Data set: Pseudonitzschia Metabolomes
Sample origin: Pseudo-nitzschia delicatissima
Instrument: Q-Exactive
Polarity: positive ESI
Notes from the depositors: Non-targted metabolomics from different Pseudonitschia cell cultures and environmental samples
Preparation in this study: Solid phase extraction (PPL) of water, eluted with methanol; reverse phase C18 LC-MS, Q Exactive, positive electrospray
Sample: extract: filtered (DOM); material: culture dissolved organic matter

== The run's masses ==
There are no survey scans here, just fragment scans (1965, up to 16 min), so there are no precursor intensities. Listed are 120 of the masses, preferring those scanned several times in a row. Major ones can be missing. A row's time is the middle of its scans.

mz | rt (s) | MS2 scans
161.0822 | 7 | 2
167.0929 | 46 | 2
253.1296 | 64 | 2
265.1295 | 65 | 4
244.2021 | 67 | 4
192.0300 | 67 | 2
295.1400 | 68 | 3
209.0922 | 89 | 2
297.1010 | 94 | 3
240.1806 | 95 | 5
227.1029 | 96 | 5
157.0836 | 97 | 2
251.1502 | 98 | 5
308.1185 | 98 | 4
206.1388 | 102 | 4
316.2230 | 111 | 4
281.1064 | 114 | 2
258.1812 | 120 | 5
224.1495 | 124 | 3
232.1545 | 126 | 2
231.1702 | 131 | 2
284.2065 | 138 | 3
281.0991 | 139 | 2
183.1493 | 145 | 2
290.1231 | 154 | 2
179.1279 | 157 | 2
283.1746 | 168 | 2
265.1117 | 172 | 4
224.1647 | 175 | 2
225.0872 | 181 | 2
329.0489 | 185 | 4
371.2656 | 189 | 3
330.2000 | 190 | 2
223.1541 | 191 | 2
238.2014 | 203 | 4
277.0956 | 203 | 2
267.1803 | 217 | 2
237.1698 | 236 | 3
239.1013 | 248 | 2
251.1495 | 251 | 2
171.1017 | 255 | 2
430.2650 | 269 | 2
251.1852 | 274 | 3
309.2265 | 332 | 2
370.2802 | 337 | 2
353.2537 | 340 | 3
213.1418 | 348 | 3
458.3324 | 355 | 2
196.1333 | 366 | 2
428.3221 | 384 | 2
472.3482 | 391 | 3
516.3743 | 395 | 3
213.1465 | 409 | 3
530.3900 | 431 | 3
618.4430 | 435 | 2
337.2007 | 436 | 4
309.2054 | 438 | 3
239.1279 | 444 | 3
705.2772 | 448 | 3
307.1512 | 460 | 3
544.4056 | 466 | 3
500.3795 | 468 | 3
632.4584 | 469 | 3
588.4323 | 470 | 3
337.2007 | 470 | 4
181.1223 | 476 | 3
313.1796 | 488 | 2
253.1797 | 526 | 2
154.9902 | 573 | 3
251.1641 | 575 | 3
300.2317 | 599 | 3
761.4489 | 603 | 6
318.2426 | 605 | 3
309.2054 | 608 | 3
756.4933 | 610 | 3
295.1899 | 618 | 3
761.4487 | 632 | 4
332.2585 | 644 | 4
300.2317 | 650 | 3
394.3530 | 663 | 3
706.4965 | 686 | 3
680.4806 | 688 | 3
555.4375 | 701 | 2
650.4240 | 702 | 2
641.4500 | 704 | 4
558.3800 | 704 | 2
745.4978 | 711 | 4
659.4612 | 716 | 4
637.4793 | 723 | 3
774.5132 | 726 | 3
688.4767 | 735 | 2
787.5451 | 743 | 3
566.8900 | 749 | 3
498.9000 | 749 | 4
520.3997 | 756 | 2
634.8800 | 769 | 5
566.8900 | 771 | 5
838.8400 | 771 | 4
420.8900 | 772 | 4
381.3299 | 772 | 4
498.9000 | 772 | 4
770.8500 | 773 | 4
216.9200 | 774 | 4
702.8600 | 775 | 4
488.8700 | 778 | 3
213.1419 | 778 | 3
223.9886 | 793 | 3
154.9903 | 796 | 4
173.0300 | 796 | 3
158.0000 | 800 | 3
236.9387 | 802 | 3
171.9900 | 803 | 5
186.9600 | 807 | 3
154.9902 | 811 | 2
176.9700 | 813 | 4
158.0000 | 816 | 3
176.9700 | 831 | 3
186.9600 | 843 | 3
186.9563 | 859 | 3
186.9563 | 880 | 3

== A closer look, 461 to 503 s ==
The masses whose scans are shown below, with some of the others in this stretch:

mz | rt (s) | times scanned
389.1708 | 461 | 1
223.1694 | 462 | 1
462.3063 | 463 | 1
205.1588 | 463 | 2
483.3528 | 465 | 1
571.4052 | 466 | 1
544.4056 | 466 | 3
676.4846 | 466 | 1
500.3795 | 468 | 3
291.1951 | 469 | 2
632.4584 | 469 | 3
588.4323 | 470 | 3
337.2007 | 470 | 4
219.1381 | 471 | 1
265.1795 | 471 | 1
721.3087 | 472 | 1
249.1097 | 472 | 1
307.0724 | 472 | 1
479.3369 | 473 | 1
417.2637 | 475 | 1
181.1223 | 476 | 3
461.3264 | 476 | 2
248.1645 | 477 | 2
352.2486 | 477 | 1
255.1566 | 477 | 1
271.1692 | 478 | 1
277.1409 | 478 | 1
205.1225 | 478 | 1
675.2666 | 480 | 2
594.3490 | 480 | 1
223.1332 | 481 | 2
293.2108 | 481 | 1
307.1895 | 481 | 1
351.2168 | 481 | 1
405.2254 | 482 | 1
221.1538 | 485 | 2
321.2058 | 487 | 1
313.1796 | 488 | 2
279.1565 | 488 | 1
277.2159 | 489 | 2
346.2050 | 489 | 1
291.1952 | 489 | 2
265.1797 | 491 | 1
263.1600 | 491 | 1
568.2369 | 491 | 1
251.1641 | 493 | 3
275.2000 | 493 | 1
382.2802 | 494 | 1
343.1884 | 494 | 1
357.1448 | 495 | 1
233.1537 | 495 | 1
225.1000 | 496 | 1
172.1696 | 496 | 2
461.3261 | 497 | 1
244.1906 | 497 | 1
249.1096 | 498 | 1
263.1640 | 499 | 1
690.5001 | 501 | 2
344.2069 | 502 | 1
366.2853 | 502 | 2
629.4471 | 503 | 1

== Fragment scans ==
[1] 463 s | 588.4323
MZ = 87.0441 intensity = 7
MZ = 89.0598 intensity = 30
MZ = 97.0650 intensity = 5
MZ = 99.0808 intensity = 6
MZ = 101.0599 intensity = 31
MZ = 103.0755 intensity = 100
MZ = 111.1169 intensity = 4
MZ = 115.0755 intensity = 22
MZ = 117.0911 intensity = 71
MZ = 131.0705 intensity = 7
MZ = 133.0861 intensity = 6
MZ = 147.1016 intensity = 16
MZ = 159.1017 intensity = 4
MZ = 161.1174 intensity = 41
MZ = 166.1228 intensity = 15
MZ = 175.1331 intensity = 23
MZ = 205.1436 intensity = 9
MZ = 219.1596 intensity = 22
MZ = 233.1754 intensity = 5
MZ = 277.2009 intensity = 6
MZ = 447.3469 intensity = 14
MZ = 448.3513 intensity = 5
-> Assigned ions: 175.1331 C9H19O3+, 161.1174 C8H17O3+, 117.0911 C6H13O2+, 103.0755 C5H11O2+, 101.0599 C5H9O2+, 89.0598 C4H9O2+. Ion C28H62NO11+, likely [M+NH4]+ of C28H58O11; structure open. Class: Organooxygen compounds.

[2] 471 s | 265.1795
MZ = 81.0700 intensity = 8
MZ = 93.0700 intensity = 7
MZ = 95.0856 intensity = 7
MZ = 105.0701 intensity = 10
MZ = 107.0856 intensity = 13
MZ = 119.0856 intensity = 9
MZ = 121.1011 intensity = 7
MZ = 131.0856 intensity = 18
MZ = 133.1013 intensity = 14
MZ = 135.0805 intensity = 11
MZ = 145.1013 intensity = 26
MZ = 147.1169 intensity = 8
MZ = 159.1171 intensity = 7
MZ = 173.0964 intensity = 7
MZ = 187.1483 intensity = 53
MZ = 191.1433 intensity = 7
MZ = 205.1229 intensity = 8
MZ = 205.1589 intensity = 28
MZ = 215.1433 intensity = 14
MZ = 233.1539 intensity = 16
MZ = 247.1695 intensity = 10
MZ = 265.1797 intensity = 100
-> Fragment formulas: 205.1589 C14H21O+, 187.1483 C14H19+, 145.1013 C11H13+, 131.0856 C10H11+. The ion is C16H25O3+.

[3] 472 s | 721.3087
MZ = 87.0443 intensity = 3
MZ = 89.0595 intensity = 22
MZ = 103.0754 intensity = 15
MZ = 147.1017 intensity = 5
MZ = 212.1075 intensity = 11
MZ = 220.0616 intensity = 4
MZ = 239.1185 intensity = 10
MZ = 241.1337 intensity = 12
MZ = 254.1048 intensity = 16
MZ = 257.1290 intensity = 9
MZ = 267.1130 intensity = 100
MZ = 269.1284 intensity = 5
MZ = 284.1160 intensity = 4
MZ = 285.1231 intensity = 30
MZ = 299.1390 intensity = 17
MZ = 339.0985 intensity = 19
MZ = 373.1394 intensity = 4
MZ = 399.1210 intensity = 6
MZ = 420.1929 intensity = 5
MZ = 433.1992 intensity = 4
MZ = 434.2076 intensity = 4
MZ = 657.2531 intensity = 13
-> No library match. No confident formula. Small ions: 103.0754 C5H11O2+, 89.0595 C4H9O2+.

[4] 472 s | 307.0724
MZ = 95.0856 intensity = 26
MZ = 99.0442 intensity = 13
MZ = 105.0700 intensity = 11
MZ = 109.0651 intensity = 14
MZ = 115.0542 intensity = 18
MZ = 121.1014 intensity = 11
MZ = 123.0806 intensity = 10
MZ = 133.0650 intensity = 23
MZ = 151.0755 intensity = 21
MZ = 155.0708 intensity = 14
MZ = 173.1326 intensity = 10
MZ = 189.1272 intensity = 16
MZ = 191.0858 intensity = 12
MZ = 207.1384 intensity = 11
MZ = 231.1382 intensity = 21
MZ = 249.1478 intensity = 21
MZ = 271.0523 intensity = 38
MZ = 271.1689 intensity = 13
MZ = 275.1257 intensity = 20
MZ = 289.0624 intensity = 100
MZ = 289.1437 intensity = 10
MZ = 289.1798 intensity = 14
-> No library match. Ranked ion formulas (unconfirmed): C15H16O5P+ 0.68; C16H16ClO4+ 0.18. The first would be C15H15O5P as [M+H]+. Precursor loses H2O to 289.0624, 2 H2O to 271.0523. Small ions: 155.0708 C8H11O3+, 115.0542 C9H7+, 109.0651 C7H9O+, 99.0442 C5H7O2+, 95.0856 C7H11+.

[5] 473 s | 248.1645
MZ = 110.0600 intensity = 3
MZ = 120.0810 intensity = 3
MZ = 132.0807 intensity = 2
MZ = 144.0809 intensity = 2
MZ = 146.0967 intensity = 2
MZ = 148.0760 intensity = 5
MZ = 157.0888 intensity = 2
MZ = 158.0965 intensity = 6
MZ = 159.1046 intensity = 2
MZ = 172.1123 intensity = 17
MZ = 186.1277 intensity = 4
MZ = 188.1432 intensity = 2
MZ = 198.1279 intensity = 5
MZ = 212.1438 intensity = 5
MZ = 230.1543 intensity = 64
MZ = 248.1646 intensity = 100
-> Assigned ions: 230.1543 C15H20NO+, 172.1123 C12H14N+. Ion C15H22NO2+, likely [M+H]+ of C15H21NO2; structure open.

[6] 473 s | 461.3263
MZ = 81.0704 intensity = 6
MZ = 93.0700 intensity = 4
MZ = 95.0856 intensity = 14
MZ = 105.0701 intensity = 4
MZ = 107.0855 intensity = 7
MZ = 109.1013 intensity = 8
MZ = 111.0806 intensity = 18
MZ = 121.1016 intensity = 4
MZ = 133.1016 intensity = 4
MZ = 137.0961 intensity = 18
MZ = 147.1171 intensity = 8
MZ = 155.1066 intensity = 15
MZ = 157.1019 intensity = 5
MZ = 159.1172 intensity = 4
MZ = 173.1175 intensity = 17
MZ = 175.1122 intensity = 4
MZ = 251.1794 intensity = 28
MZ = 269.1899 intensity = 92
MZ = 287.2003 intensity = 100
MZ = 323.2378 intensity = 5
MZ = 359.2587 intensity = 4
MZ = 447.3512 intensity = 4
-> Peaks explained: 287.2003 C19H27O2+, 269.1899 C19H25O+, 251.1794 C19H23+. The ion is C28H45O5+.

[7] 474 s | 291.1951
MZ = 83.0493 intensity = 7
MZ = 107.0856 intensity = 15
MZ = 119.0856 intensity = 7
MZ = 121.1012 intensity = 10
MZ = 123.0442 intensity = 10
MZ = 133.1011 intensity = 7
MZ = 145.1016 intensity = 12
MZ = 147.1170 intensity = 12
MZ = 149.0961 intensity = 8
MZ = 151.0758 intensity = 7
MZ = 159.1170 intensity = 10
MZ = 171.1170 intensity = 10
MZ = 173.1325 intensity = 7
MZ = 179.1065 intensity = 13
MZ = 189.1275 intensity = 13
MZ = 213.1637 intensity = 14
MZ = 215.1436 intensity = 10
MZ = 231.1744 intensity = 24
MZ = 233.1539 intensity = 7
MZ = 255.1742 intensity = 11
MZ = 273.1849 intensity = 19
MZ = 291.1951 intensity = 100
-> Peaks explained: 273.1849 C18H25O2+, 231.1744 C16H23O+, 213.1637 C16H21+, 189.1275 C13H17O+, 179.1065 C11H15O2+, 107.0856 C8H11+. The ion is C18H27O3+.

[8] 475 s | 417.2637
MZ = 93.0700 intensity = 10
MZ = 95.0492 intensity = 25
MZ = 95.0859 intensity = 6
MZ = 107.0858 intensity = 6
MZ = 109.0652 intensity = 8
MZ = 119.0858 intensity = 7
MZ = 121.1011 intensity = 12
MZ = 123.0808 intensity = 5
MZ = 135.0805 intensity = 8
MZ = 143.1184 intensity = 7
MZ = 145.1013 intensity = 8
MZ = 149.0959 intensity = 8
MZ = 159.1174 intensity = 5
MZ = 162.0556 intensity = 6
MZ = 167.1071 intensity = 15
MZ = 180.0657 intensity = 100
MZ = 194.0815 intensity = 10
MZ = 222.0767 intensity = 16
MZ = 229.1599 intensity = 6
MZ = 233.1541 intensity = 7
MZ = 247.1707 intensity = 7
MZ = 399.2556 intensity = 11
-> Assigned product ions: 167.1071 C10H15O2+, 121.1011 C9H13+, 95.0492 C6H7O+. Ion formula probably C25H37O5+.

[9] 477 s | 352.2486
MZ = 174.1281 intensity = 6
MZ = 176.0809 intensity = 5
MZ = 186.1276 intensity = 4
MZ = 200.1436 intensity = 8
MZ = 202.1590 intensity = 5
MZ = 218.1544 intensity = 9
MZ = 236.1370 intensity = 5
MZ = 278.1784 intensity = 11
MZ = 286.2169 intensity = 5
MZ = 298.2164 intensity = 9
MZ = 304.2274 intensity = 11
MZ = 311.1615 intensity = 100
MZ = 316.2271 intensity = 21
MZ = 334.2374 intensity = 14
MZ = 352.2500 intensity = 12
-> Assigned product ions: 334.2374 C20H32NO3+, 316.2271 C20H30NO2+. Ion C20H34NO4+, likely [M+H]+ of C20H33NO4; structure open. Some main peaks are unassigned, so the spectrum may be mixed.

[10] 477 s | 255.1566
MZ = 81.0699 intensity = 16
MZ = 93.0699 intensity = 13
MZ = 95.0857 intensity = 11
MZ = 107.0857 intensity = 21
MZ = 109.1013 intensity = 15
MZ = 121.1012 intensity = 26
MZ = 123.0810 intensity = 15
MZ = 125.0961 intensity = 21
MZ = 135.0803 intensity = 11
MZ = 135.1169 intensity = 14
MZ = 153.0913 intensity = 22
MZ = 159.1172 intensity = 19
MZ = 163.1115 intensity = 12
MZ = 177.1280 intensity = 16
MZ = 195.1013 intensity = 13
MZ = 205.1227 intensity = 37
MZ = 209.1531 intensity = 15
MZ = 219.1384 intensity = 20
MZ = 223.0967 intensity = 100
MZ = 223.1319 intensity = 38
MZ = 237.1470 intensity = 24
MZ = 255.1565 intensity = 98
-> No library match. No confident formula. Precursor loses H2O to 237.1470.

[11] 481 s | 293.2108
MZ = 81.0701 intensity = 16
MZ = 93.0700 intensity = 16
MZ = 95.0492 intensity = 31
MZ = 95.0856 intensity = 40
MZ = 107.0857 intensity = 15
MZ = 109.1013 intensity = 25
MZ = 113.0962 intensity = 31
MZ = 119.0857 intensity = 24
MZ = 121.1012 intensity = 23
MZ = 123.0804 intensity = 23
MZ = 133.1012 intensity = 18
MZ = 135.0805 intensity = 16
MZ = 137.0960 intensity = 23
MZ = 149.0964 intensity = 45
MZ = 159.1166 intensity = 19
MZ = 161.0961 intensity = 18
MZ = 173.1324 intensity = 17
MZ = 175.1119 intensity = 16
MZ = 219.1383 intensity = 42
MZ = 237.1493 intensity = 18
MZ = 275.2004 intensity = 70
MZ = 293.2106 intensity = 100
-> Peaks explained: 275.2004 C18H27O2+, 219.1383 C14H19O2+, 149.0964 C10H13O+, 95.0856 C7H11+. The ion is C18H29O3+.

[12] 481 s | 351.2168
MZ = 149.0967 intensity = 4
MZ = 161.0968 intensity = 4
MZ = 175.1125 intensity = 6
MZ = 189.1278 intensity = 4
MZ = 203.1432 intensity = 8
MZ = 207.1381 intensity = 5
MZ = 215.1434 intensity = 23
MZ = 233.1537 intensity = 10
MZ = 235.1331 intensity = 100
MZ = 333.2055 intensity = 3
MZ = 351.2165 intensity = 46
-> Fragments: 235.1331 C14H19O3+, 233.1537 C15H21O2+, 215.1434 C15H19O+, 207.1381 C13H19O2+, 203.1432 C14H19O+, 175.1125 C12H15O+. The ion is C20H31O5+.

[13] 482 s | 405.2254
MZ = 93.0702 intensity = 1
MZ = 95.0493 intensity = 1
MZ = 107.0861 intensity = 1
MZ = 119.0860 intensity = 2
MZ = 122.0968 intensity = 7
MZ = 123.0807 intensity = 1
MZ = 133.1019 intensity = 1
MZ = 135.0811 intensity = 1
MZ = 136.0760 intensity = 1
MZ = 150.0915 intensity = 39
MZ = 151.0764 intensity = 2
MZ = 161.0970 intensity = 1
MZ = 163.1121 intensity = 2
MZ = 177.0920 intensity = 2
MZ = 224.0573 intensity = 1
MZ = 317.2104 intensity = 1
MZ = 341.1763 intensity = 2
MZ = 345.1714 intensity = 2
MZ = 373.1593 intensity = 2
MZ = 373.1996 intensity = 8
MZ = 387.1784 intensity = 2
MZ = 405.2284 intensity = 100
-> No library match. No confident formula. Precursor loses CH4O to 373.1996. Small ions: 150.0915 C9H12NO+, 122.0968 C8H12N+.

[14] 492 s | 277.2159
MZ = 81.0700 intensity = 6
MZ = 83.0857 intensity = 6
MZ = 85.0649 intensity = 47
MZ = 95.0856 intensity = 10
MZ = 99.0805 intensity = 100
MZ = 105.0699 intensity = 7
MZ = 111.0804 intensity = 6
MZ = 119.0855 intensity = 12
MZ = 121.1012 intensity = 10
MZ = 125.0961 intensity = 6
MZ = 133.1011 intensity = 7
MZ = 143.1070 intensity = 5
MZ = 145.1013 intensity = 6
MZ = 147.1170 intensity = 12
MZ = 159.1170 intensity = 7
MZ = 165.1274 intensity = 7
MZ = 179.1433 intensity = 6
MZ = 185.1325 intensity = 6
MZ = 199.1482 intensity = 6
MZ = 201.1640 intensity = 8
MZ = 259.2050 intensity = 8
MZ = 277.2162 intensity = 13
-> Fragment formulas: 147.1170 C11H15+, 121.1012 C9H13+, 119.0855 C9H11+, 99.0805 C6H11O+, 95.0856 C7H11+, 85.0649 C5H9O+. The ion is C18H29O2+.

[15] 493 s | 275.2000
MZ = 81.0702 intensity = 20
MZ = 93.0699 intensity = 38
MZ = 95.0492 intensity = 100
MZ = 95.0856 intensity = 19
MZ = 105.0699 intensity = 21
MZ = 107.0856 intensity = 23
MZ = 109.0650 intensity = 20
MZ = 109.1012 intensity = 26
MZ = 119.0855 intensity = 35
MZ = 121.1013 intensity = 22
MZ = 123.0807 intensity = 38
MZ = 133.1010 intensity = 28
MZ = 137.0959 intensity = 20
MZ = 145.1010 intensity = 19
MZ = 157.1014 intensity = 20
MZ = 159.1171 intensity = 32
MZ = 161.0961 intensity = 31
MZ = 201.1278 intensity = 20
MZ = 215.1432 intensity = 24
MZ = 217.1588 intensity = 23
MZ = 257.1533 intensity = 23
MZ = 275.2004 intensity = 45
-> Assigned ions: 161.0961 C11H13O+, 159.1171 C12H15+, 123.0807 C8H11O+, 119.0855 C9H11+, 95.0492 C6H7O+, 93.0699 C7H9+. The ion is C18H27O2+.
Possible structures for C18H26O2 [M+H]+ (probability):
- CC(=O)C=CC=C(C)C=CC1=C(C)C(O)CCC1(C)C 0.19
- CC(=O)C=CC=C(C)C=CC1C(C)=CC(O)CC1(C)C 0.10
- CC(=O)C=CC=C(C)C=CC12OC1(C)CCCC2(C)C 0.04
- other 0.67

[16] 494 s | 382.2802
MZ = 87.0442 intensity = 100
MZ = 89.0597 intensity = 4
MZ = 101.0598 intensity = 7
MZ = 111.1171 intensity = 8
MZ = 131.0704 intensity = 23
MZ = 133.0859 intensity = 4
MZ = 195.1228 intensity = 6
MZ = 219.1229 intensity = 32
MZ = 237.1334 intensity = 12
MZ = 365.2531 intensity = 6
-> Assigned product ions: 237.1334 C10H21O6+, 131.0704 C6H11O3+, 87.0442 C4H7O2+. Ion C18H40NO7+, likely [M+NH4]+ of C18H36O7; structure open.

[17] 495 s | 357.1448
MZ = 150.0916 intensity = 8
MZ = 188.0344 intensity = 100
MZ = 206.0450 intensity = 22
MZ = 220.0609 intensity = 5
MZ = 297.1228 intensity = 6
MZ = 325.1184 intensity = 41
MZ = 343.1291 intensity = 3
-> Fragment formulas: 325.1184 C18H17N2O4+, 188.0344 C10H6NO3+. Ion formula probably C19H21N2O5+.

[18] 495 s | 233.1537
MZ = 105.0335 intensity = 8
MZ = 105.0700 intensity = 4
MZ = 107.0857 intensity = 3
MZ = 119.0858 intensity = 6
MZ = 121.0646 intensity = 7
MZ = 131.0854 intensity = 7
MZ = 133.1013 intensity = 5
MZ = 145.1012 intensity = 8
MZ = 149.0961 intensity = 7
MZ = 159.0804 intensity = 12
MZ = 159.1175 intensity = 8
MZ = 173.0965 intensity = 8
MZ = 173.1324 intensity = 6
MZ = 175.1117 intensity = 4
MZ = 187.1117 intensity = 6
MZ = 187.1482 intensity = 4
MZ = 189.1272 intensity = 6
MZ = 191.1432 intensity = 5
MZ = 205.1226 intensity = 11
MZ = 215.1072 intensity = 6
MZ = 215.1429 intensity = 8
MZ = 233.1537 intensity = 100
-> Assigned ions: 205.1226 C13H17O2+, 159.0804 C11H11O+. The ion is C15H21O2+.

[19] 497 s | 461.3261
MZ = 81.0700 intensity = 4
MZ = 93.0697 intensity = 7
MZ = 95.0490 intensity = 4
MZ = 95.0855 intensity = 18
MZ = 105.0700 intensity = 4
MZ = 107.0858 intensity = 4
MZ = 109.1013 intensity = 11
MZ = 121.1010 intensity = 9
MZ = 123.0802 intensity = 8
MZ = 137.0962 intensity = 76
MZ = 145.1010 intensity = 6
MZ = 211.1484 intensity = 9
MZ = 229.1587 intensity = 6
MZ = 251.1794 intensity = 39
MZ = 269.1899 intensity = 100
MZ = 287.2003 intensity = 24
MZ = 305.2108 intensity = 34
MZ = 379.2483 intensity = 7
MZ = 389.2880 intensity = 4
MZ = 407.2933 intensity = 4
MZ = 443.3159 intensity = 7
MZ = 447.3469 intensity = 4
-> Fragments: 269.1899 C19H25O+, 137.0962 C9H13O+. The ion is C28H45O5+.

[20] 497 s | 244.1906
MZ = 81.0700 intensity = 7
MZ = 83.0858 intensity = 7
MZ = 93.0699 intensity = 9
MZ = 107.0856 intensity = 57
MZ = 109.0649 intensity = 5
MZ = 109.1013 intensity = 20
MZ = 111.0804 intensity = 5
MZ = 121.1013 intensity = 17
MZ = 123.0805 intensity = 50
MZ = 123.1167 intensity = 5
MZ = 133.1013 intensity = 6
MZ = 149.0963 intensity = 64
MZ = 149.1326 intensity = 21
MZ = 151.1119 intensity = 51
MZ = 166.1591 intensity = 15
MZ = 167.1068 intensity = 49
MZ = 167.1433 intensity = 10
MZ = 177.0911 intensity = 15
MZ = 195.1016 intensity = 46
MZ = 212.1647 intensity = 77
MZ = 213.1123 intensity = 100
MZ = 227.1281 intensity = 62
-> Peaks explained: 212.1647 C12H22NO2+, 149.0963 C10H13O+. The ion is C13H26NO3+.

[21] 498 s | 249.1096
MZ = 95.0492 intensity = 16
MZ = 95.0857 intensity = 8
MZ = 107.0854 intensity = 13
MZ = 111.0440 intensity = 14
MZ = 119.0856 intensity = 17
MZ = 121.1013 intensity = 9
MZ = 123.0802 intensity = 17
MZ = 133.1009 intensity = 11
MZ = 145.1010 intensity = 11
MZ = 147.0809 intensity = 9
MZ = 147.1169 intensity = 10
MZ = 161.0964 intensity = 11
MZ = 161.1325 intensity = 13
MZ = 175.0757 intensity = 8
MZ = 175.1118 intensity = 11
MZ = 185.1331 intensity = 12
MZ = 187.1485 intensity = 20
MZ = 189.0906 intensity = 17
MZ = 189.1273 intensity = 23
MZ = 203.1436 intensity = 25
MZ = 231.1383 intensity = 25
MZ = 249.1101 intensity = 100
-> Ion C12H18NaO4+, likely [M+Na]+ of C12H18O4; structure open. Another ion of the same compound would help confirm this.

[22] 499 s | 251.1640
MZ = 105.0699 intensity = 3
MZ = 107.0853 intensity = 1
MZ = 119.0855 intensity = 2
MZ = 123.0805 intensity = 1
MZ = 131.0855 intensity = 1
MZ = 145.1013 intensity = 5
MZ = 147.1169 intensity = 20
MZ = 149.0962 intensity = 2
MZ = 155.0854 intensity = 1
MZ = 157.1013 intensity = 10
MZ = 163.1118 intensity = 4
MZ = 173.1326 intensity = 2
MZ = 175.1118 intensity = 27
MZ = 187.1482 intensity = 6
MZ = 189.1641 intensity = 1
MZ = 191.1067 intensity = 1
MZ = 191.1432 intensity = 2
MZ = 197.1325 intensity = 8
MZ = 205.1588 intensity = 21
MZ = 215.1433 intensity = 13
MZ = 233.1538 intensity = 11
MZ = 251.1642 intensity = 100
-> Assigned product ions: 215.1433 C15H19O+, 205.1588 C14H21O+, 175.1118 C12H15O+, 147.1169 C11H15+. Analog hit: parthenolide | C=C1C(=O)OC2C1CCC(C)=CCCC1(C)OC21 | [M+H]+ | delta +2.0157 | +H2. 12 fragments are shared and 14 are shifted. Ion C15H23O3+, neutral C15H22O3. The link is tentative.

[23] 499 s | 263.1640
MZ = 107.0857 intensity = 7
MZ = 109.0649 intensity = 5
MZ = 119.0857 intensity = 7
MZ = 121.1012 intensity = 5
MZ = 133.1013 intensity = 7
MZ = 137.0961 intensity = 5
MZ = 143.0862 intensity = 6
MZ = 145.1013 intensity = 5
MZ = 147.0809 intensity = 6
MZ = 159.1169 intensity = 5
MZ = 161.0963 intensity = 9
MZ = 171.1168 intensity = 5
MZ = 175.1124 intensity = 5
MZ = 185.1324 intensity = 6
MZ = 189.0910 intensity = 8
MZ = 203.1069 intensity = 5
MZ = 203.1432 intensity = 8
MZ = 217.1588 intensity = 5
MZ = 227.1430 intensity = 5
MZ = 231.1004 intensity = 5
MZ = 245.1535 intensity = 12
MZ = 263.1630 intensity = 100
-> Assigned product ions: 245.1535 C16H21O2+, 203.1432 C14H19O+, 161.0963 C11H13O+. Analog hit: Damsin | C=C1C(=O)OC2C1CCC(C)C1CCC(=O)C12C | [M+H]+ | delta +14.0157 | +CH2. (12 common, 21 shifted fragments) That gives C16H22O3 ([M+H]+). The link is tentative.

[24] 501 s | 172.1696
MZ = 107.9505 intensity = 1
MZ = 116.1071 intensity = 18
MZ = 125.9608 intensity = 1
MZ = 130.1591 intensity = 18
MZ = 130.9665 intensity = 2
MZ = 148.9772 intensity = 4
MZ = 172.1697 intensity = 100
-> Assigned product ions: 130.1591 C8H20N+, 116.1071 C6H14NO+. Ion C10H22NO+, likely [M+H]+ of C10H21NO; structure open.
Possible structures for C10H21NO [M+H]+ (probability):
- N,N-Dibutylacetamide, CCCCN(CCCC)C(C)=O 0.17
- other 0.83

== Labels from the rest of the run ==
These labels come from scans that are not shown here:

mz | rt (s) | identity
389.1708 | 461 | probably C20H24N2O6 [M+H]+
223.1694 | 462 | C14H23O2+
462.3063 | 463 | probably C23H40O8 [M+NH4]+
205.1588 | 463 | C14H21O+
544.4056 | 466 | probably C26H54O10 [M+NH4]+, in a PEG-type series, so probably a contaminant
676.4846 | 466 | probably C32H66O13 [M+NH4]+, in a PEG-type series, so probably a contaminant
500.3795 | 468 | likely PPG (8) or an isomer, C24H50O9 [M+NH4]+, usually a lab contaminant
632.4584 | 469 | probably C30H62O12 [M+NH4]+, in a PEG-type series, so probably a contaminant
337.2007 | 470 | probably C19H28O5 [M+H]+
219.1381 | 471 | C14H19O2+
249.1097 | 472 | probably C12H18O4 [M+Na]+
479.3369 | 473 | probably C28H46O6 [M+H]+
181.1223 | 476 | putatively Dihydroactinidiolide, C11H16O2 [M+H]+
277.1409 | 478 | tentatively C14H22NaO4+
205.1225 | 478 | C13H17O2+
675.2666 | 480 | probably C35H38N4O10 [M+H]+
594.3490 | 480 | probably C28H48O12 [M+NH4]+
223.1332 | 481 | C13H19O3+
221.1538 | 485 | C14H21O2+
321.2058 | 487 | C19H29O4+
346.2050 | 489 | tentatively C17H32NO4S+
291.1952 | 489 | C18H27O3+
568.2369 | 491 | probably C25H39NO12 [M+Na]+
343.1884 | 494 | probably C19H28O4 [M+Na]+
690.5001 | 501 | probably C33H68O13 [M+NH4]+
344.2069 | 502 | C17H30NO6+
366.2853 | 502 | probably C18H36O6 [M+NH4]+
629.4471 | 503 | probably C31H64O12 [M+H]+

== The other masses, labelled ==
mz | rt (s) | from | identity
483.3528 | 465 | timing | probably [M+H]+ of the molecule that gives 500.3795 (likely PPG (8) or an isomer), usually a lab contaminant
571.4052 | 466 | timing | probably [M+H]+ of the molecule that gives 588.4323 (C28H58O11), in a PEG-type series, so probably a contaminant
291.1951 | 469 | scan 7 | C18H27O3+
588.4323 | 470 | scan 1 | probably C28H58O11 [M+NH4]+, in a PEG-type series, so probably a contaminant
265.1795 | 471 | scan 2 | C16H25O3+
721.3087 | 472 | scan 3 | not assigned
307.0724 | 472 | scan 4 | not assigned
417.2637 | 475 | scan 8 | tentatively C25H37O5+
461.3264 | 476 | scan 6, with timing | probably [M+H-H2O]+ of the molecule that gives 479.3369 (C28H46O6)
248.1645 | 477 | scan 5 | probably C15H21NO2 [M+H]+
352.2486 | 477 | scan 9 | probably C20H33NO4 [M+H]+ (the spectrum may be mixed)
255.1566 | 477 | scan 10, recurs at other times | not assigned (perhaps background, or a peak's tail)
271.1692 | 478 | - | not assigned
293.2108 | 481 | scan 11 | C18H29O3+
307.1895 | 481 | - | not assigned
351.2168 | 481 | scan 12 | C20H31O5+
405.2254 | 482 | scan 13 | not assigned
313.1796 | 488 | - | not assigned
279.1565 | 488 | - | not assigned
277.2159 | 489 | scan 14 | C18H29O2+
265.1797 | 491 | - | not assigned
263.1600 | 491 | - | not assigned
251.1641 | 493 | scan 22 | probably C15H22O3 [M+H]+
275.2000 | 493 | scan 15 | C18H27O2+
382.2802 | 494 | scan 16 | probably C18H36O7 [M+NH4]+
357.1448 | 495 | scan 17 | tentatively C19H21N2O5+
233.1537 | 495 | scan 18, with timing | probably [M+H-H2O]+ of the molecule that gives 251.1641 (C15H22O3)
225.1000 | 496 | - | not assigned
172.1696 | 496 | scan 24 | probably C10H21NO [M+H]+
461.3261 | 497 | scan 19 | C28H45O5+
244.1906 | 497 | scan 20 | C13H26NO3+
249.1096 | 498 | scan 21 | probably C12H18O4 [M+Na]+
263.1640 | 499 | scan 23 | probably C16H22O3 [M+H]+

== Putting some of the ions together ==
- At 468 s, 2 masses probably come from one molecule, likely PPG (8) or an isomer (C24H50O9), usually a lab contaminant: 500.3795 [M+NH4]+ and 483.3528 [M+H]+.
- At 470 s, 2 masses probably come from one molecule, C28H58O11, in a PEG-type series, so probably a contaminant: 588.4323 [M+NH4]+ and 571.4052 [M+H]+.
- At 473 s, 2 masses probably come from one molecule, C28H46O6: 479.3369 [M+H]+ and 461.3264 [M+H-H2O]+.
- At 493 s, 2 masses probably come from one molecule, C15H22O3: 251.1641 [M+H]+ and 233.1537 [M+H-H2O]+.